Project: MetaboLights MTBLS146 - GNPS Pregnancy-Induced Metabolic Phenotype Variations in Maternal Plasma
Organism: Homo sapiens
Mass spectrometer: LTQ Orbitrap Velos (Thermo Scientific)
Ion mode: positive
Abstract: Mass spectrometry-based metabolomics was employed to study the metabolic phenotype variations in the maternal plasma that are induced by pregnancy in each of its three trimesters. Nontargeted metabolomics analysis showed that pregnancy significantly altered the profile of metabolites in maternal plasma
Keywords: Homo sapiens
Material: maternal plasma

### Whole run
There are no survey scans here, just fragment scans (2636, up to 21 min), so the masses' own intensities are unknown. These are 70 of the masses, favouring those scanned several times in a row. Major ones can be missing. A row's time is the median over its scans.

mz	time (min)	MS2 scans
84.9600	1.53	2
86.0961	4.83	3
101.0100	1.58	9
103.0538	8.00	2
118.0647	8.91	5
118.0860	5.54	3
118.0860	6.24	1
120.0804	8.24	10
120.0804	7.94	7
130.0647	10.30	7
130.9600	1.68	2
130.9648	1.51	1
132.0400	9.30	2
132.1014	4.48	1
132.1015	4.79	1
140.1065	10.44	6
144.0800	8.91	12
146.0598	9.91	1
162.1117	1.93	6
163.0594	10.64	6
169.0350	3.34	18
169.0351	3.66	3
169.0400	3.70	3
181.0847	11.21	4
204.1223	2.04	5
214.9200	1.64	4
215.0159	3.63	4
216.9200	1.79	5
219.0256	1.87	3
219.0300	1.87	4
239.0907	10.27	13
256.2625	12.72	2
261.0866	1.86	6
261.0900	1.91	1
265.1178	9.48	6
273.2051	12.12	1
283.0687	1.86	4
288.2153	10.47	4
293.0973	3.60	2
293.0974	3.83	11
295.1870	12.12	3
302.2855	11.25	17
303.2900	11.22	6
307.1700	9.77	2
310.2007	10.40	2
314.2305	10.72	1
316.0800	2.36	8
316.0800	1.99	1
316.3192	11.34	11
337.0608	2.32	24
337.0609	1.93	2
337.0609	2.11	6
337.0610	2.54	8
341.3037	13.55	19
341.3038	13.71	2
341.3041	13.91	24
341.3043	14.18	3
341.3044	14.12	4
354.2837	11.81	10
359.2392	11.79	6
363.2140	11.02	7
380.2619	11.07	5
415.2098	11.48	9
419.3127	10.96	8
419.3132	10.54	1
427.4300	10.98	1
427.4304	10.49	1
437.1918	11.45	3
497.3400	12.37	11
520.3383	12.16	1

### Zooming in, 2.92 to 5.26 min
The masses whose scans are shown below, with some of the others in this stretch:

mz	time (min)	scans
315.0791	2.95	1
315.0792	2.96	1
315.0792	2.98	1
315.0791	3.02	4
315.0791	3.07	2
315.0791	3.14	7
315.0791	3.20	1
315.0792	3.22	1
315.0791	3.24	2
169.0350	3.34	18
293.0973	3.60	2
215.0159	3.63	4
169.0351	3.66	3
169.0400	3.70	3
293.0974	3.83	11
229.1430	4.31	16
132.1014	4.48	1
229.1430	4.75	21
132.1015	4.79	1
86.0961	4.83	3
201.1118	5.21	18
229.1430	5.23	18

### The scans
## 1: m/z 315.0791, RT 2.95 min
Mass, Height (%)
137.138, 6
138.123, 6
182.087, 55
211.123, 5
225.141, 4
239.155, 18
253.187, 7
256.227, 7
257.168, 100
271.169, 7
Tentative composition C10H16N2NaO8+. This scan alone may not settle the call. Some main peaks are unassigned, so the spectrum may be mixed.

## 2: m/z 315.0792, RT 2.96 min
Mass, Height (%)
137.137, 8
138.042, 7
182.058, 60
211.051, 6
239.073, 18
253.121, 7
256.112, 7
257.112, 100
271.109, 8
Tentative composition C10H16N2NaO8+. This scan alone may not settle the call. Some main peaks are unassigned, so the spectrum may be mixed.

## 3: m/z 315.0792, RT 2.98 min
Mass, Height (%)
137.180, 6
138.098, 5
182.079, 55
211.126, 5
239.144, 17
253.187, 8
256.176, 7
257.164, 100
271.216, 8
Tentative composition C10H16N2NaO8+. This scan alone may not settle the call. Some main peaks are unassigned, so the spectrum may be mixed.

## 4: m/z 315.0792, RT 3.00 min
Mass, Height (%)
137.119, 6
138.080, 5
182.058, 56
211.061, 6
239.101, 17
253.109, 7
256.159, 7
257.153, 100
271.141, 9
Tentative composition C10H16N2NaO8+. This scan alone may not settle the call. Some main peaks are unassigned, so the spectrum may be mixed.

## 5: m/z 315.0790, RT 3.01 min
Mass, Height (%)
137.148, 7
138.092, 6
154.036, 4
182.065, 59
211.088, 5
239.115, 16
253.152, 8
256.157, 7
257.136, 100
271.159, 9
Tentative composition C10H16N2NaO8+. This scan alone may not settle the call. Some main peaks are unassigned, so the spectrum may be mixed.

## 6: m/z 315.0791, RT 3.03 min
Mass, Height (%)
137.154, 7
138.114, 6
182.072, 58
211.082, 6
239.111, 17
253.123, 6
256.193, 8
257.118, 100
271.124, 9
Tentative composition C10H16N2NaO8+. This scan alone may not settle the call. Some main peaks are unassigned, so the spectrum may be mixed.

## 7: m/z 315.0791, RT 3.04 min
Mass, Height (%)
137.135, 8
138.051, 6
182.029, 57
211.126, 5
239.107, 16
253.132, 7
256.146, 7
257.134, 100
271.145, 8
Tentative composition C10H16N2NaO8+. This scan alone may not settle the call. Some main peaks are unassigned, so the spectrum may be mixed.

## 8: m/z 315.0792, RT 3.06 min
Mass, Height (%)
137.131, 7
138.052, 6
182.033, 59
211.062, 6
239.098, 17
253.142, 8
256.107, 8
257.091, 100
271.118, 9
Tentative composition C10H16N2NaO8+. This scan alone may not settle the call. Some main peaks are unassigned, so the spectrum may be mixed.

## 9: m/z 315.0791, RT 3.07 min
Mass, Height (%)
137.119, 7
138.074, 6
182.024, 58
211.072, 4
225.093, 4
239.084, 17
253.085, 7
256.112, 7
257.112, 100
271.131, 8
Tentative composition C10H16N2NaO8+. This scan alone may not settle the call. Some main peaks are unassigned, so the spectrum may be mixed.

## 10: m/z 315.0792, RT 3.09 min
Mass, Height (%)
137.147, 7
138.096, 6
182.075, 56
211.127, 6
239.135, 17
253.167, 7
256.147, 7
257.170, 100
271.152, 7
Tentative composition C10H16N2NaO8+. This scan alone may not settle the call. Some main peaks are unassigned, so the spectrum may be mixed.

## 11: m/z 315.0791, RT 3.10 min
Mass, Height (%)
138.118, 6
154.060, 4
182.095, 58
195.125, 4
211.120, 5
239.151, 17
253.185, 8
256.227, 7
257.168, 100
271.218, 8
Tentative composition C10H16N2NaO8+. This scan alone may not settle the call. Some main peaks are unassigned, so the spectrum may be mixed.

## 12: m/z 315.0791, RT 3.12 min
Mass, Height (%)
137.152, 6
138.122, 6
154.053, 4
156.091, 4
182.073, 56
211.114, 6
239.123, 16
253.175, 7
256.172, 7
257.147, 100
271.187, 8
Tentative composition C10H16N2NaO8+. This scan alone may not settle the call. Some main peaks are unassigned, so the spectrum may be mixed.

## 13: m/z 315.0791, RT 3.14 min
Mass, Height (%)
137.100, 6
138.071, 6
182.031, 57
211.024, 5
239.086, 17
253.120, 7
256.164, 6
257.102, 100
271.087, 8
Tentative composition C10H16N2NaO8+. This scan alone may not settle the call. Some main peaks are unassigned, so the spectrum may be mixed.

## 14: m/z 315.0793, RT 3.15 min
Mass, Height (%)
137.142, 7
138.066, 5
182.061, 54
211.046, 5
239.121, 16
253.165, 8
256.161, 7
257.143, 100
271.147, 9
Tentative composition C10H16N2NaO8+. This scan alone may not settle the call. Some main peaks are unassigned, so the spectrum may be mixed.

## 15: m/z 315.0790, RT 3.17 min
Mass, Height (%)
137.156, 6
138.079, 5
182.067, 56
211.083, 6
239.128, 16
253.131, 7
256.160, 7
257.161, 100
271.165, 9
Tentative composition C10H16N2NaO8+. This scan alone may not settle the call. Some main peaks are unassigned, so the spectrum may be mixed.

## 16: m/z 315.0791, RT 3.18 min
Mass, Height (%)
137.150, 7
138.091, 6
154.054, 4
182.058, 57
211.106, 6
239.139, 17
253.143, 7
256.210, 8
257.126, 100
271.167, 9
Tentative composition C10H16N2NaO8+. This scan alone may not settle the call. Some main peaks are unassigned, so the spectrum may be mixed.

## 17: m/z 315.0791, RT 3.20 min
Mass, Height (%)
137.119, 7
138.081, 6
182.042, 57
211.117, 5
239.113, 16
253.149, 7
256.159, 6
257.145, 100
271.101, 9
The ion is C10H16N2NaO8+. This scan alone may not settle the call. Some main peaks are unassigned, so the spectrum may be mixed.

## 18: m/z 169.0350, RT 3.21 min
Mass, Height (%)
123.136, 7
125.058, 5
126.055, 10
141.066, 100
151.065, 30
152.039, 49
Tentative composition C5H5N4O3+. This scan alone may not settle the call. Some main peaks are unassigned, so the spectrum may be mixed.

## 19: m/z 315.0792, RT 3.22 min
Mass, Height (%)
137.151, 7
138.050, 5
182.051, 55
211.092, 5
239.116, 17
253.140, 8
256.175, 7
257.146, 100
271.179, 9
The ion is C10H16N2NaO8+. This scan alone may not settle the call. Some main peaks are unassigned, so the spectrum may be mixed.

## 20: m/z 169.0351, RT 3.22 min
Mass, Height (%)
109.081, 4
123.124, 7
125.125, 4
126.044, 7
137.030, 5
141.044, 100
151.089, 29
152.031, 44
The ion is C5H5N4O3+. This scan alone may not settle the call. Some main peaks are unassigned, so the spectrum may be mixed.

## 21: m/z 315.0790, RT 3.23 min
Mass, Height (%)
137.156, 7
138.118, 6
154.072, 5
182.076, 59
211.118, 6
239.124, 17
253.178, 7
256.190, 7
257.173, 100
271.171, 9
Tentative composition C10H16N2NaO8+. This scan alone may not settle the call. Some main peaks are unassigned, so the spectrum may be mixed.

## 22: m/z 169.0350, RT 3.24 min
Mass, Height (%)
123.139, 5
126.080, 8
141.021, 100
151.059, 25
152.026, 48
Tentative composition C5H5N4O3+. This scan alone may not settle the call. Some main peaks are unassigned, so the spectrum may be mixed.

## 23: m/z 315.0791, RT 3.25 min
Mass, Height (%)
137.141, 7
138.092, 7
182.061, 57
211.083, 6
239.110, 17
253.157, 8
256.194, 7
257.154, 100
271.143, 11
The ion is C10H16N2NaO8+. This scan alone may not settle the call. Some main peaks are unassigned, so the spectrum may be mixed.

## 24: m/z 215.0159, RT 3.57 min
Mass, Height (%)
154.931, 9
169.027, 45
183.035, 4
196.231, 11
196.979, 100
Tentative composition C6H8NaO7+. This scan alone may not settle the call. Some main peaks are unassigned, so the spectrum may be mixed.

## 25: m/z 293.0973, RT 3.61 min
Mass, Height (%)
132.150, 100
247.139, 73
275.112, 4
Tentative composition C10H17N2O8+. This ion alone may not settle the call. Some main peaks are unassigned, so the spectrum may be mixed.

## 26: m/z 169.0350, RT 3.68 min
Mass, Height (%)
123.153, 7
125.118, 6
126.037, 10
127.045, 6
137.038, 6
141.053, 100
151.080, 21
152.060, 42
Tentative composition C5H5N4O3+. This scan alone may not settle the call. Some main peaks are unassigned, so the spectrum may be mixed.

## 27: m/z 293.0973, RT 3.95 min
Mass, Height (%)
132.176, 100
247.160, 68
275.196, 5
Tentative composition C10H17N2O8+. This ion alone may not settle the call. Some main peaks are unassigned, so the spectrum may be mixed.

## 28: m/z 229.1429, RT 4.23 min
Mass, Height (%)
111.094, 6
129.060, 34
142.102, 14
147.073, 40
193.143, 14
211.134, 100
Tentative composition C12H21O4+. This scan alone may not settle the call.

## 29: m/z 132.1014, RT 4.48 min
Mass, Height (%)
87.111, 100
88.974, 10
Tentative composition C6H14NO2+. This scan alone may not settle the call. Some main peaks are unassigned, so the spectrum may be mixed.

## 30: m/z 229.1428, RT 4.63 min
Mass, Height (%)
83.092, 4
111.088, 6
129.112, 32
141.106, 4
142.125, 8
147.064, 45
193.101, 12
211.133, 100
Tentative composition C12H21O4+. This scan alone may not settle the call. Confidence 0.80.
Annotated peaks: 147.064 C6H11O4+ (loss of C6H10); 211.133 C12H19O3+ (loss of H2O)

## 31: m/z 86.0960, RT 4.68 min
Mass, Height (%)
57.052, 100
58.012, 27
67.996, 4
Tentative composition C5H12N+. This scan alone may not settle the call. Some main peaks are unassigned, so the spectrum may be mixed.

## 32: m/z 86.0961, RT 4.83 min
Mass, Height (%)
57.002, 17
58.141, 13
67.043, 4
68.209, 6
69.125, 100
Tentative composition C5H12N+. This scan alone may not settle the call. Some main peaks are unassigned, so the spectrum may be mixed.

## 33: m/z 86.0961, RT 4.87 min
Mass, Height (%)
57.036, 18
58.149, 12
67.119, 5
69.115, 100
Tentative composition C5H12N+. This scan alone may not settle the call. Some main peaks are unassigned, so the spectrum may be mixed.

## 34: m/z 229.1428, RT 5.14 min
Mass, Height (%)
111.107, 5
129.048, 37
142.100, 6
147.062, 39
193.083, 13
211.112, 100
The ion is C12H21O4+. This scan alone may not settle the call. Some main peaks are unassigned, so the spectrum may be mixed.

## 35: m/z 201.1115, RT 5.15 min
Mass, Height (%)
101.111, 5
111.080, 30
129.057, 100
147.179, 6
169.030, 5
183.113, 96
Tentative composition C10H17O4+. This scan alone may not settle the call. Some main peaks are unassigned, so the spectrum may be mixed.

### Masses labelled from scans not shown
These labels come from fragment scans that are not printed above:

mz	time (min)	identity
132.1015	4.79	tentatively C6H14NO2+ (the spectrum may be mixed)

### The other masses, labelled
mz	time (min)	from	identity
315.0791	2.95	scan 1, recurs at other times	tentatively C10H16N2NaO8+ (the spectrum may be mixed) (perhaps background, or a peak's tail)
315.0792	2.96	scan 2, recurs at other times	tentatively C10H16N2NaO8+ (the spectrum may be mixed) (perhaps background, or a peak's tail)
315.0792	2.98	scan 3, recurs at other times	tentatively C10H16N2NaO8+ (the spectrum may be mixed) (perhaps background, or a peak's tail)
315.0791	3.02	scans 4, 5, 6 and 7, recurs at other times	tentatively C10H16N2NaO8+ (the spectrum may be mixed) (perhaps background, or a peak's tail)
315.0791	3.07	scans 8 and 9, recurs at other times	tentatively C10H16N2NaO8+ (the spectrum may be mixed) (perhaps background, or a peak's tail)
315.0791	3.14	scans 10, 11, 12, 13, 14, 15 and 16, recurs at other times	tentatively C10H16N2NaO8+ (the spectrum may be mixed) (perhaps background, or a peak's tail)
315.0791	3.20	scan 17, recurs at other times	probably C10H16N2NaO8+ (the spectrum may be mixed) (perhaps background, or a peak's tail)
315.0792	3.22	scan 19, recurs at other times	probably C10H16N2NaO8+ (the spectrum may be mixed) (perhaps background, or a peak's tail)
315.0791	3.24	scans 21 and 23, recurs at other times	tentatively C10H16N2NaO8+ (the spectrum may be mixed) (perhaps background, or a peak's tail)
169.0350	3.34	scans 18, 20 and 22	tentatively C5H5N4O3+ (the spectrum may be mixed)
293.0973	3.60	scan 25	tentatively C10H17N2O8+ (the spectrum may be mixed)
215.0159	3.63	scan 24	tentatively C6H8NaO7+ (the spectrum may be mixed)
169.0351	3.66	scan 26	tentatively C5H5N4O3+ (the spectrum may be mixed)
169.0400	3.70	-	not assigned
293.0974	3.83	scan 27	tentatively C10H17N2O8+ (the spectrum may be mixed)
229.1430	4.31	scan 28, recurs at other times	tentatively C12H21O4+ (perhaps background, or a peak's tail)
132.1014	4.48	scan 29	tentatively C6H14NO2+ (the spectrum may be mixed)
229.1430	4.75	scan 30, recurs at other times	tentatively C12H21O4+ (perhaps background, or a peak's tail)
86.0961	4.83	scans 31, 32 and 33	tentatively C5H12N+ (the spectrum may be mixed)
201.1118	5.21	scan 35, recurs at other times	tentatively C10H17O4+ (the spectrum may be mixed) (perhaps background, or a peak's tail)
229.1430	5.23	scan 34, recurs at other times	probably C12H21O4+ (the spectrum may be mixed) (perhaps background, or a peak's tail)